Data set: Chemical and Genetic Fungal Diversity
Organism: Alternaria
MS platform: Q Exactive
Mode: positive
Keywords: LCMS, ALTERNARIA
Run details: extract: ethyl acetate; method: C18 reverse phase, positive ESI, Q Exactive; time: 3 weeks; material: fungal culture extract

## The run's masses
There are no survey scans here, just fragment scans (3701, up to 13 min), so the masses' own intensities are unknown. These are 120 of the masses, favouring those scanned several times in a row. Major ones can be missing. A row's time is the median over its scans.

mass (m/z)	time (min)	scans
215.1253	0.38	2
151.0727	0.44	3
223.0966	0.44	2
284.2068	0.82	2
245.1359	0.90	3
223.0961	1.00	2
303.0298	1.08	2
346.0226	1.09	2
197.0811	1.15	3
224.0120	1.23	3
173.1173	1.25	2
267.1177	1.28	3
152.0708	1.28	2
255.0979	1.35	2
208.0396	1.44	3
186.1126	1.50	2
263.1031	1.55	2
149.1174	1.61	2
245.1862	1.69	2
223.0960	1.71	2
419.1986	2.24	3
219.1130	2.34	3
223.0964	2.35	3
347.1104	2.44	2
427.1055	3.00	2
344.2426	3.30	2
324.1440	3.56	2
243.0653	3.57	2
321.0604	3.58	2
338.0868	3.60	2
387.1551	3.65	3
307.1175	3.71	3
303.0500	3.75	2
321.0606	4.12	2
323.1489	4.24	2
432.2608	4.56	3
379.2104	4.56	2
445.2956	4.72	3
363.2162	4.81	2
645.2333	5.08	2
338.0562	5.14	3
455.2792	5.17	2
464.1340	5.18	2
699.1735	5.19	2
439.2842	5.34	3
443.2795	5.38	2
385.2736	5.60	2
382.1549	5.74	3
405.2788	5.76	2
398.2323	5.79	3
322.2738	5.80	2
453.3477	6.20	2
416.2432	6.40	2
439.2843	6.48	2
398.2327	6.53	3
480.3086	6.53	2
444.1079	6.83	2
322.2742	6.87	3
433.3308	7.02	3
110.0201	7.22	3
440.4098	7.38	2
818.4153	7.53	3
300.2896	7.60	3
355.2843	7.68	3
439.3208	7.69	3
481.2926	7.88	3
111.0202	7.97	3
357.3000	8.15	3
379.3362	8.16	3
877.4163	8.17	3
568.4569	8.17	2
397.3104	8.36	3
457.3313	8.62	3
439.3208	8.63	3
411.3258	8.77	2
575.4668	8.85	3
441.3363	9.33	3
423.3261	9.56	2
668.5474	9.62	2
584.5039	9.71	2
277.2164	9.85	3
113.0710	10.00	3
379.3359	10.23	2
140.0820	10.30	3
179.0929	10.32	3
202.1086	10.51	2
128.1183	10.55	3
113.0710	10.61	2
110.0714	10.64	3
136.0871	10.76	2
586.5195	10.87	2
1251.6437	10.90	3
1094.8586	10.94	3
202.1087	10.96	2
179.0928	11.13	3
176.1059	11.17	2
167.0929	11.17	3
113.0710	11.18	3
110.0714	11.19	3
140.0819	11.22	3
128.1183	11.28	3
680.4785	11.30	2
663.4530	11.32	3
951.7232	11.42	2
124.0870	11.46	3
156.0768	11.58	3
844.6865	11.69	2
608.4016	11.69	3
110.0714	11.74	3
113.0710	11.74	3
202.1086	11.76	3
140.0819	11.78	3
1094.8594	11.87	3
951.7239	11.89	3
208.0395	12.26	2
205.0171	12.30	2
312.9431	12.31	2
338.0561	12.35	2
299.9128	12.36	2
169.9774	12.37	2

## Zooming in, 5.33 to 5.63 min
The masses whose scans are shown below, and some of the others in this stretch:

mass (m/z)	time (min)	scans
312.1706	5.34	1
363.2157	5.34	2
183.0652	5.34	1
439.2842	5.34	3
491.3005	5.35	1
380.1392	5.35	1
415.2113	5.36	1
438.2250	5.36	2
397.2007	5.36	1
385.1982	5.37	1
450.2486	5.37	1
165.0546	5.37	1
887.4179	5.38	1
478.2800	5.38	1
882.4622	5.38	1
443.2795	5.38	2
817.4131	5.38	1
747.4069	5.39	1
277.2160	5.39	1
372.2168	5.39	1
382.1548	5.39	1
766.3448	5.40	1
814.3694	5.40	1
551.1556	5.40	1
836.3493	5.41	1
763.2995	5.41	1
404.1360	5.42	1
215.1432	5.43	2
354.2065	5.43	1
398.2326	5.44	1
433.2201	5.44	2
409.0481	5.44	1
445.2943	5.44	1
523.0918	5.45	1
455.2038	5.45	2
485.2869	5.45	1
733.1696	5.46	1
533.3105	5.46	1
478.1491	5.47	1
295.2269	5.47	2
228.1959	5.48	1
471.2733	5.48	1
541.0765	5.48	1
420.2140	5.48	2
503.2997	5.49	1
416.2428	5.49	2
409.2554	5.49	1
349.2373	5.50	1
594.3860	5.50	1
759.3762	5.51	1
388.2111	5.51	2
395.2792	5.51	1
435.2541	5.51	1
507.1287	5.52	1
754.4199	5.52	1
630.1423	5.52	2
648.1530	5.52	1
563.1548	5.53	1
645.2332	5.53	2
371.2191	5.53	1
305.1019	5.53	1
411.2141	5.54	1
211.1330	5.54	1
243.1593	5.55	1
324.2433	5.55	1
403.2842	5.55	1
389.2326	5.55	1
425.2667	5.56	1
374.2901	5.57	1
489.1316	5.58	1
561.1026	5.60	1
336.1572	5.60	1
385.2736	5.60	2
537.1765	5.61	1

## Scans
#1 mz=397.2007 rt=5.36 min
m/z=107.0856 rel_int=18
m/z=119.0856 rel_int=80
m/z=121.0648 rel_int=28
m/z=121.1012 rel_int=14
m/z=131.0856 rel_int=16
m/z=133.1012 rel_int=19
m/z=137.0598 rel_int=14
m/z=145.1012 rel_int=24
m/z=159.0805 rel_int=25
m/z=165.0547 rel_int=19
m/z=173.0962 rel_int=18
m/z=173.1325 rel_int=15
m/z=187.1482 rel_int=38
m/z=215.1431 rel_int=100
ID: Ion formula probably C24H29O5+. Another ion of the same compound would help confirm this. (p = 0.90).
Assigned peaks: 107.0856 C8H11+; 119.0856 C9H11+; 121.0648 C8H9O+; 131.0856 C10H11+; 133.1012 C10H13+; 137.0598 C8H9O2+; 145.1012 C11H13+; 159.0805 C11H11O+; 165.0547 C9H9O3+; 173.0962 C12H13O+; 173.1325 C13H17+; 187.1482 C14H19+; 215.1431 C15H19O+

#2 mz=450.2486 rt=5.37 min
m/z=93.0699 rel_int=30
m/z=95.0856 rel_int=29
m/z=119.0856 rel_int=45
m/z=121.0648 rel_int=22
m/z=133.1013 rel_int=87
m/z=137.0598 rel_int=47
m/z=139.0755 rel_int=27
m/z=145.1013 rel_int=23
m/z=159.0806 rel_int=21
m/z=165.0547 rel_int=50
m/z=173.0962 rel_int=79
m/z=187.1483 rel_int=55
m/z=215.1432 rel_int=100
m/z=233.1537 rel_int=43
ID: Likely formula C24H32O7 ([M+NH4]+, ion C24H36NO7+). (p = 0.94).
Assigned peaks: 93.0699 C7H9+; 95.0856 C7H11+; 119.0856 C9H11+; 121.0648 C8H9O+; 133.1013 C10H13+; 137.0598 C8H9O2+; 139.0755 C8H11O2+; 145.1013 C11H13+; 159.0806 C11H11O+; 165.0547 C9H9O3+; 173.0962 C12H13O+; 187.1483 C14H19+; 215.1432 C15H19O+; 233.1537 C15H21O2+

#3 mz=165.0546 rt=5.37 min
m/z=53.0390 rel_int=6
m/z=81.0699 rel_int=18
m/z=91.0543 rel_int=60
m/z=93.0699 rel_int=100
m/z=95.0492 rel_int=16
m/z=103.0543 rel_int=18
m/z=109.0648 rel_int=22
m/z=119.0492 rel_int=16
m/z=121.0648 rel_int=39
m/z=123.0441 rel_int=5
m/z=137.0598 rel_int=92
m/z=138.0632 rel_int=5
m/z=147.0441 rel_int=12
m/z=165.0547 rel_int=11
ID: Level 3: related to the [M+H]+ ion of 6-Hydroxy-4-methylcoumarin, 6-Hydroxy-4-methyl-2-benzopyrone, Cc1cc(=O)oc2ccc(O)cc12, with -C (-12.0000 Da). Likely C9H8O3, observed as [M+H]+. Treat the relationship as a lead only.
Assigned peaks: 91.0543 C7H7+ (C2H2O3 lost); 93.0699 C7H9+ (C2O3 lost); 103.0543 C8H7+ (CH2O3 lost); 109.0648 C7H9O+ (C2O2 lost); 119.0492 C8H7O+ (CH2O2 lost); 121.0648 C8H9O+ (CO2 lost); 137.0598 C8H9O2+ (CO lost); 147.0441 C9H7O2+ (H2O lost); 165.0547 precursor

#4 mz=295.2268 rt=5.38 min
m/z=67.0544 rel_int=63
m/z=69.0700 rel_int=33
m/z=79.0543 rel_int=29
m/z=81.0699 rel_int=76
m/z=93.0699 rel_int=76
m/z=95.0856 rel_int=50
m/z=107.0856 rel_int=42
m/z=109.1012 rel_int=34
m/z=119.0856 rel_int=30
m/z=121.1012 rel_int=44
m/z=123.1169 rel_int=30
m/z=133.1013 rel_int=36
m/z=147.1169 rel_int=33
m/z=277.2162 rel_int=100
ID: The ion is C18H31O3+. (p = 1.00).
Assigned peaks: 67.0544 C5H7+; 69.0700 C5H9+; 79.0543 C6H7+; 81.0699 C6H9+; 93.0699 C7H9+; 95.0856 C7H11+; 107.0856 C8H11+; 109.1012 C8H13+; 119.0856 C9H11+; 123.1169 C9H15+; 133.1013 C10H13+; 147.1169 C11H15+; 277.2162 C18H29O2+ (H2O lost)

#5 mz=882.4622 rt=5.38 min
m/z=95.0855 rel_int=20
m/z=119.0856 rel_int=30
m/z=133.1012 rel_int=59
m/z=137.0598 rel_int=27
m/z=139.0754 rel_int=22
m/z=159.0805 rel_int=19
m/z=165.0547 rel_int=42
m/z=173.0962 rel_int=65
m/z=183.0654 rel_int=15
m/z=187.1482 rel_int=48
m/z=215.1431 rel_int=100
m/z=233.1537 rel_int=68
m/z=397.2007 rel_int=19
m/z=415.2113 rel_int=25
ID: Comes out with scan 2, and together they fit one molecule, C24H32O7, as [M+NH4]+ there and [2M+NH4]+ here. Without that clue: Fragments with one fitting formula: 139.0754 C8H11O2+, 137.0598 C8H9O2+, 133.1012 C10H13+, 119.0856 C9H11+, 95.0855 C7H11+.

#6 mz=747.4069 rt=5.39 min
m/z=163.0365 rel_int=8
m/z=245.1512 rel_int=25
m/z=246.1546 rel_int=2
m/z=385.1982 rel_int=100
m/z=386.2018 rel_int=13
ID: The ion is C42H60NaO10+. (p = 0.97).
Assigned peaks: 163.0365 C7H8NaO3+; 245.1512 C14H22NaO2+; 385.1982 C21H30NaO5+

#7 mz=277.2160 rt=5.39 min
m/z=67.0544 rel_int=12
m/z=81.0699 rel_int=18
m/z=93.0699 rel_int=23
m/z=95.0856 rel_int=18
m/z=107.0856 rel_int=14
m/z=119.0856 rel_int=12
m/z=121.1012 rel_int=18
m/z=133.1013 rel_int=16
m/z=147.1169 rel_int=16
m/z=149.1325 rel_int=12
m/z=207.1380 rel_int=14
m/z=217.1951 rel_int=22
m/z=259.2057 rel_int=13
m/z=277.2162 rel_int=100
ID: The ion is C18H29O2+. (p = 1.00). Class: Fatty Acyls.
Assigned peaks: 67.0544 C5H7+; 81.0699 C6H9+; 93.0699 C7H9+; 95.0856 C7H11+; 107.0856 C8H11+; 119.0856 C9H11+; 133.1013 C10H13+; 147.1169 C11H15+; 149.1325 C11H17+; 207.1380 C13H19O2+ (C5H10 lost); 217.1951 C16H25+ (C2H4O2 lost); 259.2057 C18H27O+ (H2O lost); 277.2162 precursor

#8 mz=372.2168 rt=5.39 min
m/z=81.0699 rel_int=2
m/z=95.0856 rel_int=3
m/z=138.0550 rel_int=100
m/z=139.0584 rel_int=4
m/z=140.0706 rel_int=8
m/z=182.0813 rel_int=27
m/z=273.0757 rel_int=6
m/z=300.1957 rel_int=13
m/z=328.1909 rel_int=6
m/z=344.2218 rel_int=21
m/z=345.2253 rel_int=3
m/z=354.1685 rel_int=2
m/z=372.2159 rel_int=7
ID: The ion is C22H30NO4+. (p = 0.95).
Assigned peaks: 138.0550 C7H8NO2+; 140.0706 C7H10NO2+; 182.0813 C9H12NO3+; 300.1957 C19H26NO2+ (C3H4O2 lost); 328.1909 C20H26NO3+ (C2H4O lost); 344.2218 C21H30NO3+ (CO lost); 372.2159 precursor

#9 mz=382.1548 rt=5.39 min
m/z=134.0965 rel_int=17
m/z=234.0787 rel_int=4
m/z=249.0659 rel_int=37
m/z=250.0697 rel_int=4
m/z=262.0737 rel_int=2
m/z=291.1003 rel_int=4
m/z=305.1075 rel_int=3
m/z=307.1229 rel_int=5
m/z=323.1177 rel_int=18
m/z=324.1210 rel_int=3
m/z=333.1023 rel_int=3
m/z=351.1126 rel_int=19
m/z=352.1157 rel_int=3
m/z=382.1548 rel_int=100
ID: Formula C24H19N3O2, ion [M+H]+. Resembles Benzomalvin-A (CN1C(=O)c2ccccc2-n2c(nc3ccccc3c2=O)C1Cc1ccccc1) but not peak for peak; possibly an isomer.
Assigned peaks: 134.0965 C9H12N+; 234.0787 C15H10N2O+•; 249.0659 C15H9N2O2+; 291.1003 C17H13N3O2+•; 305.1075 C22H13N2+ (C2H7NO2 lost); 307.1229 C22H15N2+ (C2H5NO2 lost); 323.1177 C22H15N2O+ (C2H5NO lost); 333.1023 C23H13N2O+; 351.1126 C23H15N2O2+ (CH5N lost); 382.1548 precursor

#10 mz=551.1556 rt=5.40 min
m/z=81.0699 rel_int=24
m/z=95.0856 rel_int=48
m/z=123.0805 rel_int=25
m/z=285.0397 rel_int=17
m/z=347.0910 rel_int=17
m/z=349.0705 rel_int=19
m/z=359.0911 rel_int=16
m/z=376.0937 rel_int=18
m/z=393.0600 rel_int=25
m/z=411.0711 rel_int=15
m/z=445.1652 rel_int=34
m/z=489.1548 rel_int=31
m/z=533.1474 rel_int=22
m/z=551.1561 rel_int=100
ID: The ion is C29H27O11+. (p = 0.94).
Assigned peaks: 81.0699 C6H9+; 95.0856 C7H11+; 123.0805 C8H11O+; 285.0397 C15H9O6+; 347.0910 C21H15O5+; 349.0705 C20H13O6+; 359.0911 C22H15O5+; 376.0937 C22H16O6+•; 393.0600 C21H13O8+; 411.0711 C21H15O9+; 445.1652 C27H25O6+; 489.1548 C28H25O8+ (CH2O3 lost); 551.1561 precursor

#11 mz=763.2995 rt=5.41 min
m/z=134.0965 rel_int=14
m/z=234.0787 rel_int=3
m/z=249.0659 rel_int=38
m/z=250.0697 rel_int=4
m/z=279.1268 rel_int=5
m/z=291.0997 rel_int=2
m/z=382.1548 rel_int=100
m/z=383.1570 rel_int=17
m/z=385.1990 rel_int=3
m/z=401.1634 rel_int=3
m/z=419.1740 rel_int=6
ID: Elutes with scan 9, and together they fit one molecule, C24H19N3O2, as [M+H]+ there and [2M+H]+ here. So this ion is probably C48H39N6O4+.
Assigned peaks: 134.0965 C9H12N+; 249.0659 C15H9N2O2+; 382.1548 C24H20N3O2+

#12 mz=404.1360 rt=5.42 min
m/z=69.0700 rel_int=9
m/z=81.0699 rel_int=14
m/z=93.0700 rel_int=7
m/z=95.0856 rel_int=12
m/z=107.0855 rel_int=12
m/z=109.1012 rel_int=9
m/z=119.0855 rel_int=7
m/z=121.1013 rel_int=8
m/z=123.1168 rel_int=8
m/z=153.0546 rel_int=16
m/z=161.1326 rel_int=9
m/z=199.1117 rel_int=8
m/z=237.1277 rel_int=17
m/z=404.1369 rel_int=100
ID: Appears at about the same time as scan 9, and together they fit one molecule, C24H19N3O2, as [M+H]+ there and [M+Na]+ here. So this ion is probably C24H19N3NaO2+.
Assigned peaks: 69.0700 C5H9+; 81.0699 C6H9+; 93.0700 C7H9+; 95.0856 C7H11+; 107.0855 C8H11+; 119.0855 C9H11+; 153.0546 C9H8NNa+•; 199.1117 C14H15O+; 404.1369 precursor

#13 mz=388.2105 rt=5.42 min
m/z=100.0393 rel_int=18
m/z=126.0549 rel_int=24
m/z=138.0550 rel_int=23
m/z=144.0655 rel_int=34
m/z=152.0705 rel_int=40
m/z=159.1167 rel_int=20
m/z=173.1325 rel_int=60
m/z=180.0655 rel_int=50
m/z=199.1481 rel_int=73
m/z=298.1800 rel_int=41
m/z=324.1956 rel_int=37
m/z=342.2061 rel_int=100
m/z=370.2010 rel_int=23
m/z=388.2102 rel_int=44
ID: Likely formula C22H29NO5 ([M+H]+, ion C22H30NO5+). (p = 0.94).
Assigned peaks: 100.0393 C4H6NO2+; 126.0549 C6H8NO2+; 138.0550 C7H8NO2+; 144.0655 C6H10NO3+; 152.0705 C8H10NO2+; 159.1167 C12H15+; 173.1325 C13H17+; 180.0655 C9H10NO3+; 199.1481 C15H19+; 298.1800 C19H24NO2+ (C3H6O3 lost); 324.1956 C21H26NO2+ (CH2O2 + H2O lost); 342.2061 C21H28NO3+ (CH2O2 lost); 370.2010 C22H28NO4+ (H2O lost); 388.2102 precursor

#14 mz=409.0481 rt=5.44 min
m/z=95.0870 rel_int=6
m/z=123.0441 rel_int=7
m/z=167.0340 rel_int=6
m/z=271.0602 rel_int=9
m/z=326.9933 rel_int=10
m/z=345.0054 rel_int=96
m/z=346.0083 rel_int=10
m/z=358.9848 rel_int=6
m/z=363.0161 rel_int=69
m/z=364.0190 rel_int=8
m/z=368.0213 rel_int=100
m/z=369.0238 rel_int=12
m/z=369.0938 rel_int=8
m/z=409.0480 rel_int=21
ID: Fragments with one fitting formula: 123.0441 C7H7O2+.

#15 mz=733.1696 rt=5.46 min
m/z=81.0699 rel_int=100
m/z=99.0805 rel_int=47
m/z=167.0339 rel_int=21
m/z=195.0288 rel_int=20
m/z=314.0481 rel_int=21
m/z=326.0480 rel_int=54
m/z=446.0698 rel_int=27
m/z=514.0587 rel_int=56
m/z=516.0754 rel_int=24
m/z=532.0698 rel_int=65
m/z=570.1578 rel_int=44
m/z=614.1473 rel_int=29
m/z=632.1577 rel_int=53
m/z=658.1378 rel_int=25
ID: Neutral losses: C2H5NO2 to 658.1378. Fragments with one fitting formula: 99.0805 C6H11O+, 81.0699 C6H9+.

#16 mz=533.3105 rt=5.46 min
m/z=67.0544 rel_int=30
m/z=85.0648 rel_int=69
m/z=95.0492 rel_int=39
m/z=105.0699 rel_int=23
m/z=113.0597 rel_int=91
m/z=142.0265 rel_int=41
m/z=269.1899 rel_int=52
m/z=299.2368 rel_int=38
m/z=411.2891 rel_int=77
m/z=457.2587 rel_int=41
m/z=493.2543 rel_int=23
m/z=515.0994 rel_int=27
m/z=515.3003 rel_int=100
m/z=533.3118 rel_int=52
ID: The ion is C30H45O8+. (p = 0.99).
Assigned peaks: 67.0544 C5H7+; 85.0648 C5H9O+; 95.0492 C6H7O+; 105.0699 C8H9+; 113.0597 C6H9O2+; 142.0265 C6H6O4+•; 269.1899 C19H25O+; 299.2368 C21H31O+; 411.2891 C27H39O3+; 457.2587 C27H37O6+ (C3H8O2 lost); 515.3003 C30H43O7+ (H2O lost); 533.3118 precursor

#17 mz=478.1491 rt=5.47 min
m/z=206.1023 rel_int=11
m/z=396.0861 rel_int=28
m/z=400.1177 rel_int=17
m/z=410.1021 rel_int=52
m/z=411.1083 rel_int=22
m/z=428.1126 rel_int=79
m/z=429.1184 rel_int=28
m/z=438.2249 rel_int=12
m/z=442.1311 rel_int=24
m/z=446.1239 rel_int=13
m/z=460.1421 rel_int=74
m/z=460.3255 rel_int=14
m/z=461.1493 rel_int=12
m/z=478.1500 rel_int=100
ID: Likely formula C26H23NO8 ([M+H]+, ion C26H24NO8+). (p = 0.94).
Assigned peaks: 396.0861 C24H14NO5+; 400.1177 C24H18NO5+ (C2H6O3 lost); 410.1021 C25H16NO5+; 428.1126 C25H18NO6+; 446.1239 C25H20NO7+ (CH4O lost); 478.1500 precursor

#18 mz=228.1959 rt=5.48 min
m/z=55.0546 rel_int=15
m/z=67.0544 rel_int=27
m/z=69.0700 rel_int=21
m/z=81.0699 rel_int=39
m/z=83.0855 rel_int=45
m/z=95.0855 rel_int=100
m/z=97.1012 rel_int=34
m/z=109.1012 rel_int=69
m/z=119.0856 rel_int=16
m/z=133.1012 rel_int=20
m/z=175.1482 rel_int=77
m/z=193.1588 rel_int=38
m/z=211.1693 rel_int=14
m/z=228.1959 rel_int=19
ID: The ion is C13H26NO2+. (p = 1.00).
Assigned peaks: 55.0546 C4H7+; 67.0544 C5H7+; 69.0700 C5H9+; 81.0699 C6H9+; 83.0855 C6H11+; 95.0855 C7H11+; 97.1012 C7H13+; 109.1012 C8H13+; 119.0856 C9H11+; 133.1012 C10H13+; 175.1482 C13H19+ (2 H2O + NH3 lost); 193.1588 C13H21O+ (H2O + NH3 lost); 211.1693 C13H23O2+ (NH3 lost); 228.1959 precursor

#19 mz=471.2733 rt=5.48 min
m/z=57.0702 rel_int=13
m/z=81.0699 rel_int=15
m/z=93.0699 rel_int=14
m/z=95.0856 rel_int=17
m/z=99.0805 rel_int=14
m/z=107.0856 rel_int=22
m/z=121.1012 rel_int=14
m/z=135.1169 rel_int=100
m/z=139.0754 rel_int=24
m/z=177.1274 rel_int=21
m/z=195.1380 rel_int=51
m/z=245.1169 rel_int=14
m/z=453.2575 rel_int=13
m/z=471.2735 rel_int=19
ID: The ion is C28H39O6+. (p = 0.99).
Assigned peaks: 57.0702 C4H9+; 81.0699 C6H9+; 93.0699 C7H9+; 95.0856 C7H11+; 99.0805 C6H11O+; 107.0856 C8H11+; 135.1169 C10H15+; 139.0754 C8H11O2+; 177.1274 C12H17O+; 195.1380 C12H19O2+; 245.1169 C15H17O3+; 471.2735 precursor

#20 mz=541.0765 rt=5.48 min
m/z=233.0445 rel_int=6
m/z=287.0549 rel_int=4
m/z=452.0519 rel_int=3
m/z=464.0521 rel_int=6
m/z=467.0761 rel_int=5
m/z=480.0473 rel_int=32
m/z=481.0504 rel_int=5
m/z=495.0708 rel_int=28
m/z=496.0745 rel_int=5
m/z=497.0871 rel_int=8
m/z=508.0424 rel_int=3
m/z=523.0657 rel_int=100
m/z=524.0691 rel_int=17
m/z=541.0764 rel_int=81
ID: Likely formula C29H16O11 ([M+H]+, ion C29H17O11+). (p = 0.79).
Assigned peaks: 467.0761 C27H15O8+ (C2H2O3 lost); 495.0708 C28H15O9+ (CH2O2 lost); 497.0871 C28H17O9+ (CO2 lost); 523.0657 C29H15O10+ (H2O lost); 541.0764 precursor

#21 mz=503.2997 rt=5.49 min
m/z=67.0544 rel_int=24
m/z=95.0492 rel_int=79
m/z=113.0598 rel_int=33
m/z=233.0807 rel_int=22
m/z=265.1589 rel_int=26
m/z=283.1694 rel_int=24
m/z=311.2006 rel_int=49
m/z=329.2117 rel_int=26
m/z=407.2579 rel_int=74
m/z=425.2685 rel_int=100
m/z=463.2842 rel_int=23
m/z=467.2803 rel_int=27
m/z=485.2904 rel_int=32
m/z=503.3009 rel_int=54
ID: The ion is C29H43O7+. (p = 0.99).
Assigned peaks: 67.0544 C5H7+; 95.0492 C6H7O+; 113.0598 C6H9O2+; 233.0807 C13H13O4+; 265.1589 C19H21O+; 283.1694 C19H23O2+; 311.2006 C21H27O2+; 329.2117 C21H29O3+; 407.2579 C27H35O3+; 425.2685 C27H37O4+ (C2H6O3 lost); 467.2803 C29H39O5+ (2 H2O lost); 485.2904 C29H41O6+ (H2O lost); 503.3009 precursor

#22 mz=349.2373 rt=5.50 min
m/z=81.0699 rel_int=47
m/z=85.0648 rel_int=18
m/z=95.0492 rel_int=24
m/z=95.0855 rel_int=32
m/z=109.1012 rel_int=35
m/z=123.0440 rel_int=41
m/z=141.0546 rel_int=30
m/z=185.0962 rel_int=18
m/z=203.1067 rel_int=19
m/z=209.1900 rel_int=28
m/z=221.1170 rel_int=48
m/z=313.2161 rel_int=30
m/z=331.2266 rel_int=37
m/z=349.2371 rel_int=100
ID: The ion is C21H33O4+. (p = 1.00).
Assigned peaks: 81.0699 C6H9+; 85.0648 C5H9O+; 95.0492 C6H7O+; 95.0855 C7H11+; 109.1012 C8H13+; 123.0440 C7H7O2+; 141.0546 C7H9O3+; 185.0962 C13H13O+; 203.1067 C13H15O2+; 209.1900 C14H25O+; 221.1170 C13H17O3+; 313.2161 C21H29O2+ (2 H2O lost); 331.2266 C21H31O3+ (H2O lost); 349.2371 precursor

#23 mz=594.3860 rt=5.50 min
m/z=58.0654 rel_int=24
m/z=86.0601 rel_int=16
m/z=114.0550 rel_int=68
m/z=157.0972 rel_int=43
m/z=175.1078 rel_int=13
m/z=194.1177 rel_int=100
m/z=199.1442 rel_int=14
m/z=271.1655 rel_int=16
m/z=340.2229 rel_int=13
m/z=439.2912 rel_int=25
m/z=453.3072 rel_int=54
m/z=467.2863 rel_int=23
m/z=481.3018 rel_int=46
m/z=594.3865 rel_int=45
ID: Likely formula C30H51N5O7 ([M+H]+, ion C30H52N5O7+). (p = 0.97). Class: Peptidomimetics.
Ranked candidates for C30H51N5O7 [M+H]+: Destruxin B, CCC(C)C1N=C(O)C2CCCN2C(=O)C(CC(C)C)OC(=O)CCN=C(O)C(C)N(C)C(=O)C(C(C)C)N(C)C1=O, p=10%; Bursaphelocide-B, CCC(C)C1N=C(O)C2CCCN2C(=O)C(C(C)CC)OC(=O)CCN=C(O)C(C)N(C)C(=O)C(C(C)C)N(C)C1=O, p=5%; something else, p=85%
Assigned peaks: 58.0654 C3H8N+; 86.0601 C4H8NO+; 114.0550 C5H8NO2+; 157.0972 C7H13N2O2+; 175.1078 C7H15N2O3+; 194.1177 C11H16NO2+; 199.1442 C10H19N2O2+; 271.1655 C13H23N2O4+; 340.2229 C17H30N3O4+; 439.2912 C22H39N4O5+; 453.3072 C23H41N4O5+; 467.2863 C23H39N4O6+; 481.3018 C24H41N4O6+; 594.3865 precursor

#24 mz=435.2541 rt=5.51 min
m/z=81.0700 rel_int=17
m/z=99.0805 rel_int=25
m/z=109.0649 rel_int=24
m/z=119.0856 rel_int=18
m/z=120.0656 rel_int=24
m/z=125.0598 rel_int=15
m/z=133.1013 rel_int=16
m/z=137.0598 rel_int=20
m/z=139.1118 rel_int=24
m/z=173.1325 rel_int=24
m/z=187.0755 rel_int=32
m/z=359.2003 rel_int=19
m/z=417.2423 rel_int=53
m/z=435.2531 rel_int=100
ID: Ion formula probably C28H35O4+. Possibly formed in the source. (p = 0.59).
Assigned peaks: 81.0700 C6H9+; 99.0805 C6H11O+; 109.0649 C7H9O+; 119.0856 C9H11+; 125.0598 C7H9O2+; 133.1013 C10H13+; 137.0598 C8H9O2+; 139.1118 C9H15O+; 173.1325 C13H17+; 187.0755 C12H11O2+; 359.2003 C25H27O2+ (C3H8O2 lost); 417.2423 C28H33O3+ (H2O lost); 435.2531 precursor

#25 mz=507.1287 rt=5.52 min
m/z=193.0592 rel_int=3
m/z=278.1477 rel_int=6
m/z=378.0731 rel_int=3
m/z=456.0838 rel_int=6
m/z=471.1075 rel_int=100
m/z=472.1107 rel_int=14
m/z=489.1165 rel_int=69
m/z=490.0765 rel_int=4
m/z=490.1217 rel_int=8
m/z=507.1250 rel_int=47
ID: Likely formula C27H22O10 ([M+H]+, ion C27H23O10+). (p = 0.93).
Ranked candidates for C27H22O10 [M+H]+: COc1c2c(c(O)c3c1C(O)Cc1cc(CC(C)O)c(C(=O)O)c(O)c1-3)C(=O)c1cccc(O)c1C2=O, p=35%; something else, p=65%
Assigned peaks: 471.1075 C27H19O8+ (2 H2O lost); 507.1250 precursor

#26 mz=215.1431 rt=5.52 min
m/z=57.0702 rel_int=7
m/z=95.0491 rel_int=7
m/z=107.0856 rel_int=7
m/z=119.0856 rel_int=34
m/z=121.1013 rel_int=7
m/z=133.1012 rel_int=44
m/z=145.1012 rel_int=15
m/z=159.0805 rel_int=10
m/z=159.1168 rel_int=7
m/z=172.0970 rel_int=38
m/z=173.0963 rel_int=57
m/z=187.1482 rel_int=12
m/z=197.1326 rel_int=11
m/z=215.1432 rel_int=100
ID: The ion is C15H19O+. Possibly formed in the source. (p = 1.00).
Assigned peaks: 57.0702 C4H9+; 95.0491 C6H7O+; 107.0856 C8H11+; 119.0856 C9H11+ (C6H8O lost); 133.1012 C10H13+ (C5H6O lost); 145.1012 C11H13+ (C4H6O lost); 159.0805 C11H11O+ (C4H8 lost); 159.1168 C12H15+ (C3H4O lost); 173.0963 C12H13O+ (C3H6 lost); 187.1482 C14H19+ (CO lost); 197.1326 C15H17+ (H2O lost); 215.1432 precursor

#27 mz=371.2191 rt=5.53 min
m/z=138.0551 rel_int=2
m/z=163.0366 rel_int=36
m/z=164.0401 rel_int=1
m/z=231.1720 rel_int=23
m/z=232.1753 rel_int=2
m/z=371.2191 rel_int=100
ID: Likely formula C21H32O4 ([M+Na]+, ion C21H32NaO4+). (p = 0.91).
Ranked candidates for C21H32O4 [M+Na]+: ACTG toxin B, CC(C)=CCC=C(C)C1CCC(C)(O)C1CC1=C(O)CCC(O)C1=O, p=6%; CC(C)=CCCC(C)C1(O)CCC2(C)OC3=C(CC21)C(=O)C(O)CC3, p=6%; Tricycloalternarene I, CC(C)=CCCC(C)(O)C1CCC2(C)OC3=C(CC12)C(=O)C(O)CC3, p=4%; something else, p=84%
Assigned peaks: 163.0366 C7H8NaO3+; 231.1720 C14H24NaO+; 371.2191 precursor

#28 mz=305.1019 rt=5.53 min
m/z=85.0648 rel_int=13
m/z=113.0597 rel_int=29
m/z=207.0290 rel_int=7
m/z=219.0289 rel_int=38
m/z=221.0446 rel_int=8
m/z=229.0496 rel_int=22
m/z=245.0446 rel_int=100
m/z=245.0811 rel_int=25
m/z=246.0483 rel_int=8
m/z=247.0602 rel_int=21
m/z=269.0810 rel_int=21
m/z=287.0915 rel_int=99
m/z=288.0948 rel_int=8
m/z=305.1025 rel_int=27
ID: Likely formula C16H16O6 ([M+H]+, ion C16H17O6+). (p = 0.94).
Assigned peaks: 85.0648 C5H9O+; 113.0597 C6H9O2+; 207.0290 C10H7O5+ (C6H10O lost); 219.0289 C11H7O5+ (C5H10O lost); 221.0446 C11H9O5+ (C5H8O lost); 229.0496 C13H9O4+ (C3H8O2 lost); 245.0446 C13H9O5+ (C3H8O lost); 245.0811 C14H13O4+ (C2H4O2 lost); 247.0602 C13H11O5+ (C3H6O lost); 269.0810 C16H13O4+ (2 H2O lost); 287.0915 C16H15O5+ (H2O lost); 305.1025 precursor

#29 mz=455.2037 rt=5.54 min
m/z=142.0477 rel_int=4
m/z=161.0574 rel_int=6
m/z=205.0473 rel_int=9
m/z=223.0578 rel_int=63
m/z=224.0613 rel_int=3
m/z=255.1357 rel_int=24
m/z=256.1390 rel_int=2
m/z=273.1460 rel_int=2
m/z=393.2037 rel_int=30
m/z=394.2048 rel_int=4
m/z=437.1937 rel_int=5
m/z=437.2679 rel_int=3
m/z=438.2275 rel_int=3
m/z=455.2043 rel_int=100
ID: Appears at about the same time as scan 2, and together they fit one molecule, C24H32O7, as [M+NH4]+ there and [M+Na]+ here. That would make the ion C24H32NaO7+.
Assigned peaks: 161.0574 C8H10NaO2+; 205.0473 C9H10NaO4+; 223.0578 C9H12NaO5+; 255.1357 C15H20NaO2+; 393.2037 C23H30NaO4+ (CH2O3 lost); 437.1937 C24H30NaO6+ (H2O lost); 455.2043 precursor

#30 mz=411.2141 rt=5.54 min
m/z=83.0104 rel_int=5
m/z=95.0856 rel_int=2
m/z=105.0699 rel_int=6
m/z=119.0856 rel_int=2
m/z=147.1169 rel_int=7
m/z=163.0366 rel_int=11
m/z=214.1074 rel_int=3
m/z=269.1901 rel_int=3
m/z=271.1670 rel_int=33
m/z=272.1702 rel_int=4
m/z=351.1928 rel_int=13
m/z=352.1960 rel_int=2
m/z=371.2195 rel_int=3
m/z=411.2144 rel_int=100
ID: Likely formula C23H32O5 ([M+Na]+, ion C23H32NaO5+). (p = 0.91).
Assigned peaks: 83.0104 C2H4NaO2+; 95.0856 C7H11+; 105.0699 C8H9+; 119.0856 C9H11+; 147.1169 C11H15+; 163.0366 C7H8NaO3+; 269.1901 C19H25O+; 271.1670 C16H24NaO2+; 351.1928 C21H28NaO3+ (C2H4O2 lost); 411.2144 precursor

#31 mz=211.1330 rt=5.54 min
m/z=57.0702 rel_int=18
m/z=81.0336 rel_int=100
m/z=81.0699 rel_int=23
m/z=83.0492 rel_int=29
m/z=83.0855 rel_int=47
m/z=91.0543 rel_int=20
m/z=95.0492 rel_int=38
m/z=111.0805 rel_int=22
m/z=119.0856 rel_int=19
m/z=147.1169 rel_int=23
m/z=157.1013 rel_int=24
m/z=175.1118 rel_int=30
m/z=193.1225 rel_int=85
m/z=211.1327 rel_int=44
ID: The ion is C12H19O3+. (p = 1.00).
Assigned peaks: 57.0702 C4H9+; 81.0336 C5H5O+; 81.0699 C6H9+; 83.0492 C5H7O+; 83.0855 C6H11+; 91.0543 C7H7+; 95.0492 C6H7O+; 111.0805 C7H11O+; 119.0856 C9H11+ (C3H8O3 lost); 147.1169 C11H15+ (CH2O2 + H2O lost); 157.1013 C12H13+ (3 H2O lost); 175.1118 C12H15O+ (2 H2O lost); 193.1225 C12H17O2+ (H2O lost); 211.1327 precursor

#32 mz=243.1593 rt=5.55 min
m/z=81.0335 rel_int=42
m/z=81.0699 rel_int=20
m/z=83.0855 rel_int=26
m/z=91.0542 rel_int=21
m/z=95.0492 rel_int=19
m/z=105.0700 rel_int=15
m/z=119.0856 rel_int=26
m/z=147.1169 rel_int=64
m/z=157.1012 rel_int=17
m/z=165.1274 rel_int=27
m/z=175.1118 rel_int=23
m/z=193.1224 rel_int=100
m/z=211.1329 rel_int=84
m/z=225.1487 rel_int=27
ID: Likely formula C13H22O4 ([M+H]+, ion C13H23O4+). (p = 0.94).
Assigned peaks: 81.0335 C5H5O+; 81.0699 C6H9+; 83.0855 C6H11+; 91.0542 C7H7+; 95.0492 C6H7O+; 105.0700 C8H9+; 119.0856 C9H11+; 147.1169 C11H15+; 157.1012 C12H13+; 165.1274 C11H17O+ (C2H6O3 lost); 175.1118 C12H15O+; 193.1224 C12H17O2+; 211.1329 C12H19O3+ (CH4O lost); 225.1487 C13H21O3+ (H2O lost)

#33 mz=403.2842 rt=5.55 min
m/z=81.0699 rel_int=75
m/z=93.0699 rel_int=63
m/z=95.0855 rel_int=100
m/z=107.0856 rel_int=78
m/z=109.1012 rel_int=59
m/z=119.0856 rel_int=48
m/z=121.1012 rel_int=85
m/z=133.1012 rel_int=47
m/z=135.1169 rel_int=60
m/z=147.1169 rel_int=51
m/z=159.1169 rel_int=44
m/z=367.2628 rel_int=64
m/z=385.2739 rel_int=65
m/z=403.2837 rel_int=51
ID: Level 3: C25H38O4 | [M+H]+ | terpestacin or isomer | CC1=CCC2(C)C(=O)C(O)=C(C(C)CO)C2CC=C(C)C(O)CCC(C)=CCC1 The isomer CC1=CCC2(C)C(=O)C(=O)C(=C(C)CO)C2CCC(C)C(O)CCC(C)=CCC1 fits about as well.
Assigned peaks: 95.0855 C7H11+; 107.0856 C8H11+; 109.1012 C8H13+; 119.0856 C9H11+; 133.1012 C10H13+; 135.1169 C10H15+; 147.1169 C11H15+; 159.1169 C12H15+; 367.2628 C25H35O2+ (2 H2O lost); 385.2739 C25H37O3+ (H2O lost); 403.2837 precursor

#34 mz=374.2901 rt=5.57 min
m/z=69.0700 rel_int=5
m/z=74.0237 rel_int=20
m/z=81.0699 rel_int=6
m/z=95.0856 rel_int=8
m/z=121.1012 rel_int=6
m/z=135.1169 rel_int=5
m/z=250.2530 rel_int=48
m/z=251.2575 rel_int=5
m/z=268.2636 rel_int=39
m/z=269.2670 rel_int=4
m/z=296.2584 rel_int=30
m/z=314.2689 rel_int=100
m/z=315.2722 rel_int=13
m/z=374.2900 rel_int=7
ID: Likely formula C20H39NO5 ([M+H]+, ion C20H40NO5+). (p = 0.96).
Ranked candidates for C20H39NO5 [M+H]+: CCCCCCCCCCCCCC(CC(O)C(N)C(=O)O)OC(C)=O (in silico), p=12%; something else, p=88%
Assigned peaks: 69.0700 C5H9+; 74.0237 C2H4NO2+; 81.0699 C6H9+; 95.0856 C7H11+; 135.1169 C10H15+; 250.2530 C17H32N+; 268.2636 C17H34NO+; 296.2584 C18H34NO2+ (C2H6O3 lost); 314.2689 C18H36NO3+ (C2H4O2 lost); 374.2900 precursor

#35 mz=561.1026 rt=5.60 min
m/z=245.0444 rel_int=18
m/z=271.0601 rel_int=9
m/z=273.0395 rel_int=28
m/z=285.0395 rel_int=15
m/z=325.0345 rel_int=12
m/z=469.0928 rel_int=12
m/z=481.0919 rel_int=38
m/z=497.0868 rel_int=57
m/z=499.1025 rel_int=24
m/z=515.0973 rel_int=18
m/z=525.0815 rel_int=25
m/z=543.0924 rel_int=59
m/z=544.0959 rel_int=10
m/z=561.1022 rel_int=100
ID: The ion is C29H21O12+. (p = 0.99).
Assigned peaks: 245.0444 C13H9O5+; 271.0601 C15H11O5+; 273.0395 C14H9O6+; 285.0395 C15H9O6+; 325.0345 C17H9O7+; 469.0928 C27H17O8+ (C2H4O4 lost); 481.0919 C28H17O8+ (CH4O4 lost); 497.0868 C28H17O9+ (CH2O2 + H2O lost); 499.1025 C28H19O9+ (CH2O3 lost); 515.0973 C28H19O10+ (CH2O2 lost); 525.0815 C29H17O10+ (2 H2O lost); 543.0924 C29H19O11+ (H2O lost); 561.1022 precursor

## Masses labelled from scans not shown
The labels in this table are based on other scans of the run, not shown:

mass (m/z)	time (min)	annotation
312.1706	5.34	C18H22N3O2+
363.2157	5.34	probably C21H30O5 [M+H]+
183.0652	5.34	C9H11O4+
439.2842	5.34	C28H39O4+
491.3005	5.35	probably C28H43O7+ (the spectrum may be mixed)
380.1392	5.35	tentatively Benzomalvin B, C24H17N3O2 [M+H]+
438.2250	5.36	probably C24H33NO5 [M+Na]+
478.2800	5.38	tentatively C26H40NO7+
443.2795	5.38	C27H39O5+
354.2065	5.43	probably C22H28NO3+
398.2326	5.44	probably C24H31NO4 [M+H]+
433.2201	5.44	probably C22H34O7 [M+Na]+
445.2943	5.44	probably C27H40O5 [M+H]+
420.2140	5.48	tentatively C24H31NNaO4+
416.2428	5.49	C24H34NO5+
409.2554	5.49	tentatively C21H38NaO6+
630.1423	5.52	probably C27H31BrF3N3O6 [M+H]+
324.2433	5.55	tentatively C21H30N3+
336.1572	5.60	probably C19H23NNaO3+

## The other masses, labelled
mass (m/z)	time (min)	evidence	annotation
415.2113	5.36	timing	probably [M+H-H2O]+ of the molecule that gives 450.2486 (C24H32O7)
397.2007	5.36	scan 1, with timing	probably [M+H-2H2O]+ of the molecule that gives 450.2486 (C24H32O7)
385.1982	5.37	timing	probably [M+Na]+ of the molecule that gives 363.2157 (C21H30O5)
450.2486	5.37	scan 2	probably C24H32O7 [M+NH4]+
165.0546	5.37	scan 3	probably C9H8O3 [M+H]+
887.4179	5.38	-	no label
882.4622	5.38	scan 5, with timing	probably [2M+NH4]+ of the molecule that gives 450.2486 (C24H32O7)
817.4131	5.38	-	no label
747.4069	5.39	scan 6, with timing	probably [2M+Na]+ of the molecule that gives 363.2157 (C21H30O5)
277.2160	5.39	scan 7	C18H29O2+
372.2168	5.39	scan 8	C22H30NO4+
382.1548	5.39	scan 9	tentatively Benzomalvin-A or an isomer, C24H19N3O2 [M+H]+
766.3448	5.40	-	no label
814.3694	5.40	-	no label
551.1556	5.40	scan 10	C29H27O11+
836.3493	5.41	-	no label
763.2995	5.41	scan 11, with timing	probably [2M+H]+ of the molecule that gives 382.1548 (tentatively Benzomalvin-A or an isomer)
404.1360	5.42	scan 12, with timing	probably [M+Na]+ of the molecule that gives 382.1548 (tentatively Benzomalvin-A or an isomer)
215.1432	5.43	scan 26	C15H19O+
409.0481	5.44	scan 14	no label
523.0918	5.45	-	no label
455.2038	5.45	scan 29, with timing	probably [M+Na]+ of the molecule that gives 450.2486 (C24H32O7)
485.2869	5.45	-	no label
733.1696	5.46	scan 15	no label
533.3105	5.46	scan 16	C30H45O8+
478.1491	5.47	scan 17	probably C26H23NO8 [M+H]+
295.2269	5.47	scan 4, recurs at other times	C18H31O3+ (perhaps background, or a peak's tail)
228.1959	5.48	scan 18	C13H26NO2+
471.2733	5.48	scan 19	C28H39O6+
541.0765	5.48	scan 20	probably C29H16O11 [M+H]+
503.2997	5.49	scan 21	C29H43O7+
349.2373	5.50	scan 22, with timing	probably [M+H]+ of the molecule that gives 371.2191 (C21H32O4)
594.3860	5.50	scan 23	probably C30H51N5O7 [M+H]+
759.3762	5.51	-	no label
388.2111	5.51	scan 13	probably C22H29NO5 [M+H]+
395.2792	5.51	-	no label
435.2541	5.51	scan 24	tentatively C28H35O4+
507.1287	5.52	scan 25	probably C27H22O10 [M+H]+
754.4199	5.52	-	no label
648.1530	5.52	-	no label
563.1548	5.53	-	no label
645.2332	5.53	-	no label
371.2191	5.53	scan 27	probably C21H32O4 [M+Na]+
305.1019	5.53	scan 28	probably C16H16O6 [M+H]+
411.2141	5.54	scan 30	probably C23H32O5 [M+Na]+
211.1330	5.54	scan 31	C12H19O3+
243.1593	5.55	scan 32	probably C13H22O4 [M+H]+
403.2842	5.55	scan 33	tentatively terpestacin or an isomer, C25H38O4 [M+H]+
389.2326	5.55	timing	probably [M+H]+ of the molecule that gives 411.2141 (C23H32O5)
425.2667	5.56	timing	probably [M+Na]+ of the molecule that gives 403.2842 (tentatively terpestacin or an isomer)
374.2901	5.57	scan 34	probably C20H39NO5 [M+H]+
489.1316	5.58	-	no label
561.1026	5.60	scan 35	C29H21O12+
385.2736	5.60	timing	probably [M+H-H2O]+ of the molecule that gives 403.2842 (tentatively terpestacin or an isomer)
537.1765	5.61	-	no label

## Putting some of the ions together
- At 5.34 min, 3 masses probably come from one molecule, C21H30O5: 363.2157 [M+H]+, 385.1982 [M+Na]+ and 747.4069 [2M+Na]+.
- At 5.37 min, 5 masses probably come from one molecule, C24H32O7: 450.2486 [M+NH4]+, 455.2038 [M+Na]+, 415.2113 [M+H-H2O]+, 397.2007 [M+H-2H2O]+ and 882.4622 [2M+NH4]+.
- At 5.39 min, 3 masses probably come from one molecule, tentatively Benzomalvin-A or an isomer (C24H19N3O2): 382.1548 [M+H]+, 404.1360 [M+Na]+ and 763.2995 [2M+H]+.
- At 5.53 min, 2 masses probably come from one molecule, C21H32O4: 371.2191 [M+Na]+ and 349.2373 [M+H]+.
- At 5.54 min, 2 masses probably come from one molecule, C23H32O5: 411.2141 [M+Na]+ and 389.2326 [M+H]+.
- At 5.55 min, 3 masses probably come from one molecule, tentatively terpestacin or an isomer (C25H38O4): 403.2842 [M+H]+, 425.2667 [M+Na]+ and 385.2736 [M+H-H2O]+.